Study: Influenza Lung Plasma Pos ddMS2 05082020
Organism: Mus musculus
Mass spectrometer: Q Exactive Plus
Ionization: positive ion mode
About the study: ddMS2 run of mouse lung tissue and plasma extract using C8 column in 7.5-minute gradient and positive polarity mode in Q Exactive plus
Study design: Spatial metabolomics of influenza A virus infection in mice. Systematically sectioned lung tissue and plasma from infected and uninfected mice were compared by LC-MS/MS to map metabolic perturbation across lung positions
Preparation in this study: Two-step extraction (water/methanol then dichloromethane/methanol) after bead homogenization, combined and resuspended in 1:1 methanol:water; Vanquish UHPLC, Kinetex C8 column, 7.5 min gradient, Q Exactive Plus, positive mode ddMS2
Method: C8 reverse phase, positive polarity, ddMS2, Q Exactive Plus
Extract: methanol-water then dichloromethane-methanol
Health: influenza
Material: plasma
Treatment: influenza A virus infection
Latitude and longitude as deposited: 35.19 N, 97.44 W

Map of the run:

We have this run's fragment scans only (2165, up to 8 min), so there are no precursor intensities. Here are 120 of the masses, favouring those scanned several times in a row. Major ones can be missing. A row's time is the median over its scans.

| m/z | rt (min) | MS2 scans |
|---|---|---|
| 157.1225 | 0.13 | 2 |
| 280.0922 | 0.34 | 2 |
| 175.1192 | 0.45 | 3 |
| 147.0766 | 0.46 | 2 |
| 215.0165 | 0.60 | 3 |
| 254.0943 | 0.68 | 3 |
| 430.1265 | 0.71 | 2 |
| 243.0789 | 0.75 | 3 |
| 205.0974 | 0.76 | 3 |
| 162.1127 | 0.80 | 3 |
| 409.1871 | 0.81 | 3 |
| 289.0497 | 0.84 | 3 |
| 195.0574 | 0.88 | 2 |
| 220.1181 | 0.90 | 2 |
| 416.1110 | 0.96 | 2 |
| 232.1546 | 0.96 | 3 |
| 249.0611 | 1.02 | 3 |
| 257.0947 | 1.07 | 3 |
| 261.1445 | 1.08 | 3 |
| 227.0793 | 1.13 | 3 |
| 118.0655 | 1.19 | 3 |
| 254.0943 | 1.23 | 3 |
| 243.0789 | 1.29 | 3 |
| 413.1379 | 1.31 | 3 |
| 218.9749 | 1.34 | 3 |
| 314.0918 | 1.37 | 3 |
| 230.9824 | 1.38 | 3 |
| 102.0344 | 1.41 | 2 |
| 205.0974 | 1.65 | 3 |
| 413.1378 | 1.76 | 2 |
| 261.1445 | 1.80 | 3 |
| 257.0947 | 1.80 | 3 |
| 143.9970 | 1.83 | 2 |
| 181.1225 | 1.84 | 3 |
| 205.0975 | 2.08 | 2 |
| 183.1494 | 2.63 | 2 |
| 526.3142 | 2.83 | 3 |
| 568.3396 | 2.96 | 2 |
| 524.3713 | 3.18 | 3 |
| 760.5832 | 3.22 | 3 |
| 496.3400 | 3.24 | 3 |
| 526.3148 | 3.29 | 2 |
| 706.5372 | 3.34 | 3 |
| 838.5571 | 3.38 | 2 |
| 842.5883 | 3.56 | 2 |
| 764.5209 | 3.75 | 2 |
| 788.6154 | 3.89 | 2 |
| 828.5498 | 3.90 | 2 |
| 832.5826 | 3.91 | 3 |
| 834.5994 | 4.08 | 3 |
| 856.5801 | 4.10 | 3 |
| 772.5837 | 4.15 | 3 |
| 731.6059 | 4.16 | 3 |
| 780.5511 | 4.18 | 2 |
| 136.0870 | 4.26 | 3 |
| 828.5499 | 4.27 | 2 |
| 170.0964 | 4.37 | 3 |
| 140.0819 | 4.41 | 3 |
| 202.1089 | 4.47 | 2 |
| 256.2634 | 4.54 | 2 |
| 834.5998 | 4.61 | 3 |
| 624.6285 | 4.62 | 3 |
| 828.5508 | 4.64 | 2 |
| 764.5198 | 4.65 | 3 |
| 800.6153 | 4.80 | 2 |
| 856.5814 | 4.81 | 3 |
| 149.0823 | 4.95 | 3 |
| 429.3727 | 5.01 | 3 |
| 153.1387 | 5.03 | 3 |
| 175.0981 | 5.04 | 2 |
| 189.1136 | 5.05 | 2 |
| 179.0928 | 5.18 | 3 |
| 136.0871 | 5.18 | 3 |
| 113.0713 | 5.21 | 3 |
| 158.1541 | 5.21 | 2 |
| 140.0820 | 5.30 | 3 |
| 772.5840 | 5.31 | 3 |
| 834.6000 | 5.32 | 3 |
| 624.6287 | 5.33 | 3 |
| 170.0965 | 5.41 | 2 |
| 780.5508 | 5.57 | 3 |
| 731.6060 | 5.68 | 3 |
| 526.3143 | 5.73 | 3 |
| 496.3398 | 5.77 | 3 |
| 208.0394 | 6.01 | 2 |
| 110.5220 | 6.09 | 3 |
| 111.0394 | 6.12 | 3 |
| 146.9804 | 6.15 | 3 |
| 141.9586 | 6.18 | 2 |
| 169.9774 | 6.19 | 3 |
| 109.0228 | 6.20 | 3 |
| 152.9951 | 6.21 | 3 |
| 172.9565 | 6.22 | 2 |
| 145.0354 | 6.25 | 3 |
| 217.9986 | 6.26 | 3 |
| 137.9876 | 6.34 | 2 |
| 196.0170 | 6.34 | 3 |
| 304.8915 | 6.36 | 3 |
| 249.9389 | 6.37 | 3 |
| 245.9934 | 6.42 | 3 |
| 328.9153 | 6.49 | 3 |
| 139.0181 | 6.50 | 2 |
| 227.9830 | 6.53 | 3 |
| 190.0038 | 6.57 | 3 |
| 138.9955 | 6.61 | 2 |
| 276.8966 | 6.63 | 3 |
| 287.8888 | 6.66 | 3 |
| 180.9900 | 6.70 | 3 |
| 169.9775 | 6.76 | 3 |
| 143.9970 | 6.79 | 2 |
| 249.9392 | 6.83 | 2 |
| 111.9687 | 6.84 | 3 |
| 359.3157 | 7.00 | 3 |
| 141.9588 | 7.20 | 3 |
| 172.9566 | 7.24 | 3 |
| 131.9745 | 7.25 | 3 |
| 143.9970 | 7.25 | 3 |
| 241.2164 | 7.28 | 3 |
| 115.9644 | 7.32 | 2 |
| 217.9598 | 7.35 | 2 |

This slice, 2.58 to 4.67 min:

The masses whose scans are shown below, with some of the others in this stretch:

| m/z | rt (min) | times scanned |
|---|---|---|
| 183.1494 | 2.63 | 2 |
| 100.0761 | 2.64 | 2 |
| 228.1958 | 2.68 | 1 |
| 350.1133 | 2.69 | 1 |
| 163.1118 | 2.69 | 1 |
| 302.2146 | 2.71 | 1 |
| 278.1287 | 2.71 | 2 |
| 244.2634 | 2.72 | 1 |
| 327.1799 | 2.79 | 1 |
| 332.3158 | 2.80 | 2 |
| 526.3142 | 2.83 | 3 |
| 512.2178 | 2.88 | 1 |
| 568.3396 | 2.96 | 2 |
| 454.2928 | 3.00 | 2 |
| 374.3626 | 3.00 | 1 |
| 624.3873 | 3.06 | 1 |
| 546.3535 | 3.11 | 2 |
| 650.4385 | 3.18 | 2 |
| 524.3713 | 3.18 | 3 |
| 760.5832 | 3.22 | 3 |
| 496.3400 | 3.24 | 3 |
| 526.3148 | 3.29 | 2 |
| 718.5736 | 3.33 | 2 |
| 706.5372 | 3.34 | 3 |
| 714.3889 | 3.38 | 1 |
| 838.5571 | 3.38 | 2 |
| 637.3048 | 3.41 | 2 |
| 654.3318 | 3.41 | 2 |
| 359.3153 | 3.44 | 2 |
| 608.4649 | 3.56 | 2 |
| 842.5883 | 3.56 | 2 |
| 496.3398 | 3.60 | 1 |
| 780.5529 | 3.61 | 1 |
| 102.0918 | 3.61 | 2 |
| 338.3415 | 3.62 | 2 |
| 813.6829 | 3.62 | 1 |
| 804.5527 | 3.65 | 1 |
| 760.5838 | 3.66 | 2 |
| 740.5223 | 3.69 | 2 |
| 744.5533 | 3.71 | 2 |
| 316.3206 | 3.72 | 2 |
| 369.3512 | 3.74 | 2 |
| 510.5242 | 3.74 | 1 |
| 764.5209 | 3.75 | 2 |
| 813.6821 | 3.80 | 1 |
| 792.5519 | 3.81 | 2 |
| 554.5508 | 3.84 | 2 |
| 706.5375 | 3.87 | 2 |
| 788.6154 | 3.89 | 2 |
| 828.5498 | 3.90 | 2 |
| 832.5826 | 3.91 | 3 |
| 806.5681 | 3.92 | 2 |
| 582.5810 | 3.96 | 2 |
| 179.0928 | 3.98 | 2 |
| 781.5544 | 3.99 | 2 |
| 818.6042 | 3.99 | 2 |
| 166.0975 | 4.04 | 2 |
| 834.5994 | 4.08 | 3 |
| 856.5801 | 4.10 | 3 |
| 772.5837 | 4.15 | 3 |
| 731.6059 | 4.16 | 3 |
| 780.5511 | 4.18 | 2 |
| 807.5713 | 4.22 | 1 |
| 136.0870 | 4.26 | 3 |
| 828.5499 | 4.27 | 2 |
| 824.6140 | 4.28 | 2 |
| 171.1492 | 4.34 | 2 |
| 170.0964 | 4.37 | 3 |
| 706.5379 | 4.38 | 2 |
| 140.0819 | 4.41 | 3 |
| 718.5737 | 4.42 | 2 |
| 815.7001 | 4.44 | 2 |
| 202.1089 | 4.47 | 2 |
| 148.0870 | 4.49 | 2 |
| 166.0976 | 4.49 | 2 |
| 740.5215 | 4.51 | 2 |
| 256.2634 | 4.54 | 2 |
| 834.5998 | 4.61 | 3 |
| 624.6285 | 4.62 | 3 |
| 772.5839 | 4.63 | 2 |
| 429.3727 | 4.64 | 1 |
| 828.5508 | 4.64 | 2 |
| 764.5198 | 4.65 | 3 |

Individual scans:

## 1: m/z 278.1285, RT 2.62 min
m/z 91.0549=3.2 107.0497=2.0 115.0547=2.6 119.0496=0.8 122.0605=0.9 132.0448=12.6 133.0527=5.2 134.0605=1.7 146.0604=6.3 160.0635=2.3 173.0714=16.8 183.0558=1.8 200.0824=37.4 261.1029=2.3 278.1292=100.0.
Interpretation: C17H15N3O, [M+H]+: Coelenteramine or an isomer (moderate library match). Nc1ncc(-c2ccc(O)cc2)nc1Cc1ccccc1.
Peak formulas, by exact mass: 132.0448: C8H6NO+ | 146.0604: C9H8NO+ | 173.0714: C10H9N2O+ | 200.0824: C11H10N3O+ | 261.1029: C17H13N2O+ | 278.1292: C17H16N3O+ (precursor)

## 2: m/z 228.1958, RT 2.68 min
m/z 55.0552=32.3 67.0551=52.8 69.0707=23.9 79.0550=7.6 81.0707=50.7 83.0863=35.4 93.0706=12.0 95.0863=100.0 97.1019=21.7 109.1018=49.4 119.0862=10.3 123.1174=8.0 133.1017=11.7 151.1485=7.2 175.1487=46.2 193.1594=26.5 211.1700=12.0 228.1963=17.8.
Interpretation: The ion is C13H26NO2+. Confidence 1.00.
Peak formulas, by exact mass: 55.0552: C4H7+ | 67.0551: C5H7+ | 69.0707: C5H9+ | 79.0550: C6H7+ | 81.0707: C6H9+ | 83.0863: C6H11+ | 93.0706: C7H9+ | 95.0863: C7H11+ | 97.1019: C7H13+ | 109.1018: C8H13+ | 119.0862: C9H11+ | 123.1174: C9H15+ | 133.1017: C10H13+ | 151.1485: C11H19+ | 175.1487: C13H19+ | 193.1594: C13H21O+ | 211.1700: C13H23O2+ | 228.1963: C13H26NO2+ (precursor)

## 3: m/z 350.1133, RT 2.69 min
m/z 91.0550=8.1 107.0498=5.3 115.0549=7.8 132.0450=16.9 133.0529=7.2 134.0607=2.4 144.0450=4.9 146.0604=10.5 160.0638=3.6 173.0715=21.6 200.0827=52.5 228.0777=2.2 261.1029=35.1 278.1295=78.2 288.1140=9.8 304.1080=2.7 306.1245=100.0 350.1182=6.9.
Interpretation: The ion is C19H16N3O4+. Confidence 0.92.
Peak formulas, by exact mass: 91.0550: C7H7+ | 107.0498: C7H7O+ | 115.0549: C9H7+ | 132.0450: C8H6NO+ | 144.0450: C9H6NO+ | 146.0604: C9H8NO+ | 173.0715: C10H9N2O+ | 200.0827: C11H10N3O+ | 261.1029: C17H13N2O+ | 278.1295: C17H16N3O+ | 288.1140: C18H14N3O+ | 306.1245: C18H16N3O2+ | 350.1182: C19H16N3O4+ (precursor)

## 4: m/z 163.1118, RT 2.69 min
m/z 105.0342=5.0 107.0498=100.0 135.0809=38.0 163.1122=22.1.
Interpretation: The ion is C11H15O+. Confidence 1.00.
Structure candidates for C11H16O2 [M+H-H2O]+, most likely first: 1-(4-ethoxyphenyl)propan-1-ol, CCOc1ccc(C(O)CC)cc1, p=0.18 | none of these, p=0.82
Peak formulas, by exact mass: 105.0342: C7H5O+ | 107.0498: C7H7O+ | 135.0809: C9H11O+ | 163.1122: C11H15O+ (precursor)

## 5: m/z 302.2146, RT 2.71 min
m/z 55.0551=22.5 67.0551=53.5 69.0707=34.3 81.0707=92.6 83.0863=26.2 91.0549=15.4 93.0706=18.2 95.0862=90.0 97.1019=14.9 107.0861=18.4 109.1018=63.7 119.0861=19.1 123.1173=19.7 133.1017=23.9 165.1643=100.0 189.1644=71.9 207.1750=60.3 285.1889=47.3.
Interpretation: Ion formula probably C16H32NO2S+. Confidence 0.81.
Peak formulas, by exact mass: 55.0551: C4H7+ | 67.0551: C5H7+ | 69.0707: C5H9+ | 81.0707: C6H9+ | 83.0863: C6H11+ | 91.0549: C7H7+ | 93.0706: C7H9+ | 95.0862: C7H11+ | 97.1019: C7H13+ | 107.0861: C8H11+ | 109.1018: C8H13+ | 119.0861: C9H11+ | 123.1173: C9H15+ | 133.1017: C10H13+ | 165.1643: C12H21+ | 189.1644: C14H21+ | 207.1750: C14H23O+ | 285.1889: C16H29O2S+

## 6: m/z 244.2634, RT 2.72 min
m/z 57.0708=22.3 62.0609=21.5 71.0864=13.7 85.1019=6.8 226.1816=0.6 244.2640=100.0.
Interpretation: Likely formula C15H33NO ([M+H]+, ion C15H34NO+). Confidence 0.99.
Structure candidates for C15H33NO [M+H]+, most likely first: 2-(tridecan-2-ylamino)ethanol, CCCCCCCCCCCC(C)NCCO, p=0.16 | none of these, p=0.84
Peak formulas, by exact mass: 57.0708: C4H9+ | 62.0609: C2H8NO+ | 71.0864: C5H11+ | 85.1019: C6H13+ | 244.2640: C15H34NO+ (precursor)

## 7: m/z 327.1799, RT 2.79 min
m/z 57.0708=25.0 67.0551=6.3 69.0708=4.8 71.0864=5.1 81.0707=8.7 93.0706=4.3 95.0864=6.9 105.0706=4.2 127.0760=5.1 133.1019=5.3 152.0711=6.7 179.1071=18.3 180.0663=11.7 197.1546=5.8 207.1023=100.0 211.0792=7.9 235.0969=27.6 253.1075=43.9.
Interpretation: Likely formula C17H26O6 ([M+H]+, ion C17H27O6+). Confidence 0.80.
Peak formulas, by exact mass: 57.0708: C4H9+ | 67.0551: C5H7+ | 69.0708: C5H9+ | 71.0864: C5H11+ | 81.0707: C6H9+ | 93.0706: C7H9+ | 95.0864: C7H11+ | 105.0706: C8H9+ | 127.0760: C7H11O2+ | 133.1019: C10H13+ | 179.1071: C11H15O2+ | 197.1546: C12H21O2+ | 207.1023: C12H15O3+ | 253.1075: C13H17O5+

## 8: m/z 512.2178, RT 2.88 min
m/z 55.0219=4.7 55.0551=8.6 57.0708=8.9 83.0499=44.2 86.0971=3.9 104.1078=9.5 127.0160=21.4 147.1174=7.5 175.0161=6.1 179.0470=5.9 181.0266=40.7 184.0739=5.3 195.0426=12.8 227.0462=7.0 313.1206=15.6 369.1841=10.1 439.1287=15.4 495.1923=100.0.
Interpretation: By mass alone: 147.1174 C11H15+, 104.1078 C5H14NO+, 83.0499 C5H7O+, 57.0708 C4H9+, 55.0551 C4H7+.

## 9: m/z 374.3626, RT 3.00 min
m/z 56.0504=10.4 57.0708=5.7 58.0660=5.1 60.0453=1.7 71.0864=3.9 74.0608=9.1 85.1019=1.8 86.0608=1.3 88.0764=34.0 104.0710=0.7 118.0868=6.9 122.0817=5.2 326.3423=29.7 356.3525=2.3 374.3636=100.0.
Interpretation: Tentatively N,N-bis(2-hydroxyethyl)octadecan-1-amine oxide, CCCCCCCCCCCCCCCCCC[N+]([O-])(CCO)CCO or a related isomer (C22H47NO3, [M+H]+). Confidence 0.60. Likely class: Organonitrogen compounds.
Peak formulas, by exact mass: 56.0504: C3H6N+ | 57.0708: C4H9+ | 58.0660: C3H8N+ | 60.0453: C2H6NO+ | 71.0864: C5H11+ | 74.0608: C3H8NO+ | 85.1019: C6H13+ | 88.0764: C4H10NO+ | 118.0868: C5H12NO2+ | 122.0817: C4H12NO3+ | 374.3636: C22H48NO3+ (precursor)

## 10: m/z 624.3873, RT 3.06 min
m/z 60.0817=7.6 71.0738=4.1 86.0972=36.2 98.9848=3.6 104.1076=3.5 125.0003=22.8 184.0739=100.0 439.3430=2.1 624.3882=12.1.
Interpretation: Tentatively the lipid PC 22:1;O2 (C30H58NO10P, [M+H]+). Confidence 0.94.
Peak formulas, by exact mass: 60.0817: C3H10N+ | 86.0972: C5H12N+ | 125.0003: C2H6O4P+ | 184.0739: C5H15NO4P+ | 624.3882: C30H59NO10P+ (precursor)

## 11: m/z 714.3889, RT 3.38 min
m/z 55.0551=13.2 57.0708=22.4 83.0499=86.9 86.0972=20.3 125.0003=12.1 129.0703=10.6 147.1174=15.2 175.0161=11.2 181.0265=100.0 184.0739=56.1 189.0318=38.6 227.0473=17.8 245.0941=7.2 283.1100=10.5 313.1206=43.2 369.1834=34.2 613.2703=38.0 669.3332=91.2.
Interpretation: Losses from the precursor: C2H7N to 669.3332. By mass alone: 147.1174 C11H15+, 129.0703 C10H9+, 86.0972 C5H12N+, 83.0499 C5H7O+, 57.0708 C4H9+, 55.0551 C4H7+.

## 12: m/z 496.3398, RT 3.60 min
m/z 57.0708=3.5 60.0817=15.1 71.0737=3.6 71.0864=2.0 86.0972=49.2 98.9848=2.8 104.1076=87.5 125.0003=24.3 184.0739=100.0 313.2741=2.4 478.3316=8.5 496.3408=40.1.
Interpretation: Fragments are those of a lysophosphatidylcholine. Mass fits LPC 16:0, C24H50NO7P, as [M+H]+. The spectrum gives chain length, not branching or attachment site.
Peak formulas, by exact mass: 60.0817: C3H10N+ | 86.0972: C5H12N+ | 104.1076: C5H14NO+ | 125.0003: C2H6O4P+ | 184.0739: C5H15NO4P+ | 478.3316: C24H49NO6P+ | 496.3408: C24H51NO7P+ (precursor)

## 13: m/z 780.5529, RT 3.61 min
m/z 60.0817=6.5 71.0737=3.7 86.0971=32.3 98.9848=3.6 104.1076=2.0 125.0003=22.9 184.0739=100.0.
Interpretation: Fragments are those of a phosphatidylcholine. Mass fits PC 36:5, C44H78NO8P, as [M+H]+. Sum composition; the individual chains are not resolved.
Peak formulas, by exact mass: 60.0817: C3H10N+ | 86.0971: C5H12N+ | 125.0003: C2H6O4P+ | 184.0739: C5H15NO4P+

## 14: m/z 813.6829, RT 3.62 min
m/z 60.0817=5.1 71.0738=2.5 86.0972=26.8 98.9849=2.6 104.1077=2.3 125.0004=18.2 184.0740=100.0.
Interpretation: Lipid: SM 42:2;O2 (C47H93N2O6P, [M+H]+). Only the total of carbons and double bonds is known.
Peak formulas, by exact mass: 60.0817: C3H10N+ | 86.0972: C5H12N+ | 125.0004: C2H6O4P+ | 184.0740: C5H15NO4P+

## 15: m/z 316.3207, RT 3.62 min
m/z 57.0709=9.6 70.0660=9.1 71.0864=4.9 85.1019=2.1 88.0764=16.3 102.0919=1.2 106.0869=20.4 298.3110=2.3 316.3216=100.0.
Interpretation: The ion is C19H42NO2+. Confidence 1.00.
Peak formulas, by exact mass: 57.0709: C4H9+ | 71.0864: C5H11+ | 85.1019: C6H13+ | 298.3110: C19H40NO+ | 316.3216: C19H42NO2+ (precursor)

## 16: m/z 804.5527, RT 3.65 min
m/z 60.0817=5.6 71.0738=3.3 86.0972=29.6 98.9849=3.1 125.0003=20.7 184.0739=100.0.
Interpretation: phosphatidylcholine; PC 38:7; C46H78NO8P; [M+H]+.
Peak formulas, by exact mass: 60.0817: C3H10N+ | 86.0972: C5H12N+ | 125.0003: C2H6O4P+ | 184.0739: C5H15NO4P+

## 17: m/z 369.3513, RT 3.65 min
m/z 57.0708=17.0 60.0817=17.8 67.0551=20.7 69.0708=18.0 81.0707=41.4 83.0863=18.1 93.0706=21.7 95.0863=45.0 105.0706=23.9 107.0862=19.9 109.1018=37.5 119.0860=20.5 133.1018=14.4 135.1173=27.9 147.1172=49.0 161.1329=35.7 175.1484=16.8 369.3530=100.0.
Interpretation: The ion is C27H45+. Confidence 1.00. Likely class: Steroids and steroid derivatives.
Structure candidates, most likely first: Cholestan-3-One, CC(C)CCCC(C)C1CCC2C3CCC4CC(=O)CCC4(C)C3CCC12C as [M+H-H2O]+, p=0.18 | 5-beta-cholestan-3-beta,6-beta-diol, CC(C)CCCC(C)C1CCC2C3CC(O)C4CC(O)CCC4(C)C3CCC12C as [M+H-2H2O]+, p=0.07 | 5beta-cholestane-3alpha,7alpha-diol, CC(C)CCCC(C)C1CCC2C3C(O)CC4CC(O)CCC4(C)C3CCC12C as [M+H-2H2O]+, p=0.06 | 5alpha-Hydroxycholesterol, CC(C)CCCC(C)C1CCC2C3CCC4(O)CC(O)CCC4(C)C3CCC12C as [M+H-2H2O]+, p=0.06 | CC(C)CCCC(C)C1CCC2C3CCC4CC(O)CC(O)C4(C)C3CCC12C as [M+H-2H2O]+, p=0.05 | none of these, p=0.58
Peak formulas, by exact mass: 57.0708: C4H9+ | 67.0551: C5H7+ | 69.0708: C5H9+ | 81.0707: C6H9+ | 83.0863: C6H11+ | 93.0706: C7H9+ | 95.0863: C7H11+ | 105.0706: C8H9+ | 107.0862: C8H11+ | 109.1018: C8H13+ | 119.0860: C9H11+ | 133.1018: C10H13+ | 135.1173: C10H15+ | 147.1172: C11H15+ | 161.1329: C12H17+ | 175.1484: C13H19+ | 369.3530: C27H45+ (precursor)

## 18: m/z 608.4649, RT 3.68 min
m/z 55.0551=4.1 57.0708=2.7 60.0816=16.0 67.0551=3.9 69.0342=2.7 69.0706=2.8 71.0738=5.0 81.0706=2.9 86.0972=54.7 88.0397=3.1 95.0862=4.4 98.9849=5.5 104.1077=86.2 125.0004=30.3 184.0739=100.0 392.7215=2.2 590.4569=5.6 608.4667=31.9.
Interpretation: [M+H]+ of LPC 24:0, C32H66NO7P (rule-based lipid annotation).
Peak formulas, by exact mass: 55.0551: C4H7+ | 60.0816: C3H10N+ | 86.0972: C5H12N+ | 95.0862: C7H11+ | 98.9849: H4O4P+ | 104.1077: C5H14NO+ | 125.0004: C2H6O4P+ | 184.0739: C5H15NO4P+ | 590.4569: C32H65NO6P+ | 608.4667: C32H67NO7P+ (precursor)

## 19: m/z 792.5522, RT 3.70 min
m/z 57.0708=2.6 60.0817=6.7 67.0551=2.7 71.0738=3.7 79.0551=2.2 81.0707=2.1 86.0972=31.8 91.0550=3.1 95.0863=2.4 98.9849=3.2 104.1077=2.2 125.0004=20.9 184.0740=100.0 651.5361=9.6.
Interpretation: The ion is C45H79NO8P+. Confidence 0.99. Likely class: Glycerophospholipids.
Peak formulas, by exact mass: 60.0817: C3H10N+ | 86.0972: C5H12N+ | 125.0004: C2H6O4P+ | 184.0740: C5H15NO4P+

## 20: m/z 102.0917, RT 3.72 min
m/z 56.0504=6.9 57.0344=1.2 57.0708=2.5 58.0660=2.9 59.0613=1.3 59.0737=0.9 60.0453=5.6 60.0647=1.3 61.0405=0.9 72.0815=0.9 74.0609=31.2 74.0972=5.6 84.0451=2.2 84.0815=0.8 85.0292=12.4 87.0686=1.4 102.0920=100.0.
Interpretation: The ion is C5H12NO+. Confidence 1.00. Likely class: Carboxylic acids and derivatives.
Peak formulas, by exact mass: 56.0504: C3H6N+ | 57.0708: C4H9+ | 58.0660: C3H8N+ | 60.0453: C2H6NO+ | 74.0609: C3H8NO+ | 74.0972: C4H12N+ | 102.0920: C5H12NO+ (precursor)

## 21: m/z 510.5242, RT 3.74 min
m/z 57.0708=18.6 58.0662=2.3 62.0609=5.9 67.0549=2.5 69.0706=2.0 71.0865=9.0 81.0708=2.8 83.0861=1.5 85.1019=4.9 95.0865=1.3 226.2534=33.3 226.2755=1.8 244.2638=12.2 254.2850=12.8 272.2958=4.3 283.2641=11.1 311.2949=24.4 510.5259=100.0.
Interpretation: Ion formula probably C33H68NO2+. Confidence 0.65.
Peak formulas, by exact mass: 57.0708: C4H9+ | 58.0662: C3H8N+ | 62.0609: C2H8NO+ | 67.0549: C5H7+ | 69.0706: C5H9+ | 71.0865: C5H11+ | 81.0708: C6H9+ | 83.0861: C6H11+ | 85.1019: C6H13+ | 226.2534: C15H32N+ | 254.2850: C17H36N+ | 272.2958: C17H38NO+ | 283.2641: C18H35O2+ | 510.5259: C33H68NO2+ (precursor)

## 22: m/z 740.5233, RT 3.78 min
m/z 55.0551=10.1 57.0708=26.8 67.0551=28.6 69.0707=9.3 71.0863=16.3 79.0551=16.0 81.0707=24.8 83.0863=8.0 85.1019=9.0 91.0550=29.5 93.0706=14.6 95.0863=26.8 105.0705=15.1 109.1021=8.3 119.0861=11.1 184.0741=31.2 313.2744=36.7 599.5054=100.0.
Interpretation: The ion is C41H75NO8P+. Confidence 1.00. Likely class: Glycerophospholipids.
Peak formulas, by exact mass: 55.0551: C4H7+ | 57.0708: C4H9+ | 67.0551: C5H7+ | 69.0707: C5H9+ | 71.0863: C5H11+ | 79.0551: C6H7+ | 81.0707: C6H9+ | 83.0863: C6H11+ | 85.1019: C6H13+ | 91.0550: C7H7+ | 93.0706: C7H9+ | 95.0863: C7H11+ | 105.0705: C8H9+ | 109.1021: C8H13+ | 119.0861: C9H11+ | 184.0741: C5H15NO4P+ | 313.2744: C19H37O3+ | 599.5054: C39H67O4+

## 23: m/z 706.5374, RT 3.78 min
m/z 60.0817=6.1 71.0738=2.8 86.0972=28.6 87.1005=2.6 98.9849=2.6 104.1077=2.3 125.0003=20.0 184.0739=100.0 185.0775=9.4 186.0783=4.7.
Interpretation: [M+H]+ of PC 30:0, C38H76NO8P (rule-based lipid annotation). Only the total of carbons and double bonds is known.
Peak formulas, by exact mass: 60.0817: C3H10N+ | 86.0972: C5H12N+ | 125.0003: C2H6O4P+ | 184.0739: C5H15NO4P+

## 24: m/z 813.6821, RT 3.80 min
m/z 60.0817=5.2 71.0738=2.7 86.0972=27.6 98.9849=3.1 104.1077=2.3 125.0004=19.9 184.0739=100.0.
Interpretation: Fragments are those of a sphingomyelin. Mass fits SM 42:2;O2, C47H93N2O6P, as [M+H]+. Sum composition; the individual chains are not resolved.
Peak formulas, by exact mass: 60.0817: C3H10N+ | 86.0972: C5H12N+ | 125.0004: C2H6O4P+ | 184.0739: C5H15NO4P+

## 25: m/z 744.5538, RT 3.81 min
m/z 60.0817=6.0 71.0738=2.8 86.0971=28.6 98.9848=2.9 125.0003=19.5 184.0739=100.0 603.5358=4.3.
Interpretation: The ion is C41H79NO8P+. Confidence 0.99. Likely class: Glycerophospholipids.
Peak formulas, by exact mass: 60.0817: C3H10N+ | 86.0971: C5H12N+ | 125.0003: C2H6O4P+ | 184.0739: C5H15NO4P+ | 603.5358: C39H71O4+

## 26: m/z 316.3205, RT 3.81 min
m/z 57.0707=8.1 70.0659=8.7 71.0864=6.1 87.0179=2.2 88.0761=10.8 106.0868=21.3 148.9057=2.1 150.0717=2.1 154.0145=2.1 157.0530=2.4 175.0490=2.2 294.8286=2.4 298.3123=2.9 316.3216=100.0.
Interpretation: The ion is C19H42NO2+. Confidence 1.00.
Peak formulas, by exact mass: 57.0707: C4H9+ | 71.0864: C5H11+ | 298.3123: C19H40NO+ | 316.3216: C19H42NO2+ (precursor)

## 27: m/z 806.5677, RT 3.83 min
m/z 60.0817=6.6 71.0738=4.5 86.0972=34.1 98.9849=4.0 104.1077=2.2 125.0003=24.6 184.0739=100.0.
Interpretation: [M+H]+ of PC 38:6, C46H80NO8P (rule-based lipid annotation).
Peak formulas, by exact mass: 60.0817: C3H10N+ | 86.0972: C5H12N+ | 125.0003: C2H6O4P+ | 184.0739: C5H15NO4P+

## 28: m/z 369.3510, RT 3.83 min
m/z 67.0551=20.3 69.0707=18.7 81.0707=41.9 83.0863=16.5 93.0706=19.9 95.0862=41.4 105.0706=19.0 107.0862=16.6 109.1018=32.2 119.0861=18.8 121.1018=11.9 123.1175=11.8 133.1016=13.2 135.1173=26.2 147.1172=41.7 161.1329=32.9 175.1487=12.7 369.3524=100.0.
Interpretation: The ion is C27H45+. Confidence 1.00. Likely class: Steroids and steroid derivatives.
Peak formulas, by exact mass: 67.0551: C5H7+ | 69.0707: C5H9+ | 81.0707: C6H9+ | 83.0863: C6H11+ | 93.0706: C7H9+ | 95.0862: C7H11+ | 105.0706: C8H9+ | 107.0862: C8H11+ | 109.1018: C8H13+ | 119.0861: C9H11+ | 121.1018: C9H13+ | 123.1175: C9H15+ | 133.1016: C10H13+ | 135.1173: C10H15+ | 147.1172: C11H15+ | 161.1329: C12H17+ | 175.1487: C13H19+ | 369.3524: C27H45+ (precursor)

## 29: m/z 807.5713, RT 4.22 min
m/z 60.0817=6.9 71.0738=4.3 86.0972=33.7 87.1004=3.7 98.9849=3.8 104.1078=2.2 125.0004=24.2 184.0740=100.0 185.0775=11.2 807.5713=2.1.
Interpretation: Probably PC 38:6, C46H80NO8P, as [M+H]+. The selected precursor is its M+1 isotope peak. Confidence 0.75.

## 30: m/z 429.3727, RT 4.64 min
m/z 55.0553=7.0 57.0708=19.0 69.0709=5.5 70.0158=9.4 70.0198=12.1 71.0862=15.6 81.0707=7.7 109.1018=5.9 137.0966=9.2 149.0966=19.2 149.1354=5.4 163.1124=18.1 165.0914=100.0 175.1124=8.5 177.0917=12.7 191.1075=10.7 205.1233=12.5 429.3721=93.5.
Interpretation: Candidate ion formulas, none certain: C29H49O2+, score 0.89. Assuming C29H49O2+: fragments: 205.1233 C13H17O2+, 191.1075 C12H15O2+, 177.0917 C11H13O2+, 175.1124 C12H15O+, 165.0914 C10H13O2+, 163.1124 C11H15O+, 149.0966 C10H13O+, 137.0966 C9H13O+, 109.1018 C8H13+, 81.0707 C6H9+, 71.0862 C5H11+, 69.0709 C5H9+, 57.0708 C4H9+, 55.0553 C4H7+.

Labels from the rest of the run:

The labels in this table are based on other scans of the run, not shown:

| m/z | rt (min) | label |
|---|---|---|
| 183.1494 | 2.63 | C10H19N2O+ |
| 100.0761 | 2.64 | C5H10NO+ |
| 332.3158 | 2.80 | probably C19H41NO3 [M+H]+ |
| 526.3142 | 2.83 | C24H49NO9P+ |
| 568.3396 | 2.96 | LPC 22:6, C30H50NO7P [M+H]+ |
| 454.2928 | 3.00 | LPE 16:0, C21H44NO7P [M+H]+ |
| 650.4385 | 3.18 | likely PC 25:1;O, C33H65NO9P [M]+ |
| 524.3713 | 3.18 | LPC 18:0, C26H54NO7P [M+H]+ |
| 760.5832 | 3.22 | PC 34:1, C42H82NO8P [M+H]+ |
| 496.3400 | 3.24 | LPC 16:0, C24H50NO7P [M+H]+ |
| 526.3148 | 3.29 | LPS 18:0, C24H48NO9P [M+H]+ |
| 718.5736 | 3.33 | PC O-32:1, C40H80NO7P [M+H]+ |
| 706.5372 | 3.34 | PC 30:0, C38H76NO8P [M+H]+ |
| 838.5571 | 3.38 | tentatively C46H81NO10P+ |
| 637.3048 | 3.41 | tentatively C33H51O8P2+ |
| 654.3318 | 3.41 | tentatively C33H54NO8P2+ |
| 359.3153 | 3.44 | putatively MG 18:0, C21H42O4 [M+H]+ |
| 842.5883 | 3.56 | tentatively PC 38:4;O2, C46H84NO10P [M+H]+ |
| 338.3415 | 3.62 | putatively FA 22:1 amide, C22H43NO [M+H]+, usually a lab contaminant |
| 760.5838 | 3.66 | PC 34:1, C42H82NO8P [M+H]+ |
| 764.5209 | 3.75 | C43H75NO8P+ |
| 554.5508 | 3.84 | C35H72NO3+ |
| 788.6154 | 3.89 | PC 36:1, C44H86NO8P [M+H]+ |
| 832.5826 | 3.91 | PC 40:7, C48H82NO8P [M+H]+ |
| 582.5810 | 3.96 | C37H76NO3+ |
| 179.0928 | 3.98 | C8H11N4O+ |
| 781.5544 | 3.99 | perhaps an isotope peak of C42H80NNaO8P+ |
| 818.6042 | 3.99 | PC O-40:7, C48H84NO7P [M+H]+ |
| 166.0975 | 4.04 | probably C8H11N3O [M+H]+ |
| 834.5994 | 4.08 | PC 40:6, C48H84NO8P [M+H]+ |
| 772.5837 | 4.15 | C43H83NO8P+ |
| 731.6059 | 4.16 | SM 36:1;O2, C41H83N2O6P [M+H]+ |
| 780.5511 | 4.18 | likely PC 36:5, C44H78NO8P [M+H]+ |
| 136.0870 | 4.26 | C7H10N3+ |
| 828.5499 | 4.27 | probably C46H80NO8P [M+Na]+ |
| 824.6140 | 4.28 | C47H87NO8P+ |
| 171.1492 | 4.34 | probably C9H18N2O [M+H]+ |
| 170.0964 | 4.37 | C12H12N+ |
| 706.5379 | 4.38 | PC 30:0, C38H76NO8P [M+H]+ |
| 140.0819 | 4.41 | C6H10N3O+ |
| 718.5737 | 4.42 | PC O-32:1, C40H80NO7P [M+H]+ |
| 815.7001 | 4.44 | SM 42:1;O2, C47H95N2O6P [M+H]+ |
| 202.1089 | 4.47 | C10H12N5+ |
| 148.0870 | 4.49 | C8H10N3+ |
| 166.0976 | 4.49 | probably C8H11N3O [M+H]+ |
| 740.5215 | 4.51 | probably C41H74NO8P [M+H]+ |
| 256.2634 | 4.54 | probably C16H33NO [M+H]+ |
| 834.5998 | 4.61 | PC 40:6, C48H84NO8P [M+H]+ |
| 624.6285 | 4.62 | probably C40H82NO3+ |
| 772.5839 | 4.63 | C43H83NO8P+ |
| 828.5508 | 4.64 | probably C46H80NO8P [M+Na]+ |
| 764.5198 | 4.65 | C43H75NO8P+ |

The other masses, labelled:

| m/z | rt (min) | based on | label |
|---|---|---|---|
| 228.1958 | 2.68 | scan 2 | C13H26NO2+ |
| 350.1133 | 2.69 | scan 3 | C19H16N3O4+ |
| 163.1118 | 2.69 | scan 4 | C11H15O+ |
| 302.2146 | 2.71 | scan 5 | tentatively C16H32NO2S+ |
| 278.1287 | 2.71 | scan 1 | tentatively Coelenteramine or an isomer, C17H15N3O [M+H]+ |
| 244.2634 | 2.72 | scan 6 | probably C15H33NO [M+H]+ |
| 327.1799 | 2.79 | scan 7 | probably C17H26O6 [M+H]+ |
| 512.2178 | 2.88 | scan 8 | unassigned |
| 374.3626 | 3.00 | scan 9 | tentatively N,N-bis(2-hydroxyethyl)octadecan-1-amine oxide or an isomer, C22H47NO3 [M+H]+, usually a lab contaminant |
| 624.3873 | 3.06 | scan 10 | tentatively PC 22:1;O2, C30H58NO10P [M+H]+ |
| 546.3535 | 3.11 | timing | probably [M+Na]+ of the molecule that gives 524.3713 (LPC 18:0) |
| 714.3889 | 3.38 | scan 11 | unassigned |
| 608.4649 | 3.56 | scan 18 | LPC 24:0, C32H66NO7P [M+H]+ |
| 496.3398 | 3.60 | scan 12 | LPC 16:0, C24H50NO7P [M+H]+ |
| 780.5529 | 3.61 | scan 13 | PC 36:5, C44H78NO8P [M+H]+ |
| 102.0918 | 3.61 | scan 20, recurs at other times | C5H12NO+ (perhaps background, or a peak's tail) |
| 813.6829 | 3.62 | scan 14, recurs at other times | SM 42:2;O2, C47H93N2O6P [M+H]+ (perhaps background, or a peak's tail) |
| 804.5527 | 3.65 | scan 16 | PC 38:7, C46H78NO8P [M+H]+ |
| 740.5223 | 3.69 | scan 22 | C41H75NO8P+ |
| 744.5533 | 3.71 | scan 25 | C41H79NO8P+ |
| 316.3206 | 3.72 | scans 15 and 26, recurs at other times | C19H42NO2+ (perhaps background, or a peak's tail) |
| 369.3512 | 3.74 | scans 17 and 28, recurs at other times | C27H45+ (perhaps background, or a peak's tail) |
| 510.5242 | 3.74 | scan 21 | tentatively C33H68NO2+ |
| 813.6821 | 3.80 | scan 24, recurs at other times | SM 42:2;O2, C47H93N2O6P [M+H]+ (perhaps background, or a peak's tail) |
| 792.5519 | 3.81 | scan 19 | C45H79NO8P+ |
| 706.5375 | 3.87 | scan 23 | PC 30:0, C38H76NO8P [M+H]+ |
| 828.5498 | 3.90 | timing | probably [M+Na]+ of the molecule that gives 806.5681 (PC 38:6) |
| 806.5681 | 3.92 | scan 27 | PC 38:6, C46H80NO8P [M+H]+ |
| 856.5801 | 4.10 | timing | probably [M+Na]+ of the molecule that gives 834.5994 (PC 40:6) |
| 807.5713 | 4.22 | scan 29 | perhaps an isotope peak of C46H81NO8P+ |
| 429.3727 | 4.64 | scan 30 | unassigned |

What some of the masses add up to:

- At 3.18 min, 2 masses probably come from one molecule, LPC 18:0 (C26H54NO7P): 524.3713 [M+H]+ and 546.3535 [M+Na]+.
- At 3.92 min, 2 masses probably come from one molecule, PC 38:6 (C46H80NO8P): 806.5681 [M+H]+ and 828.5498 [M+Na]+.
- At 4.08 min, 2 masses probably come from one molecule, PC 40:6 (C48H84NO8P): 834.5994 [M+H]+ and 856.5801 [M+Na]+.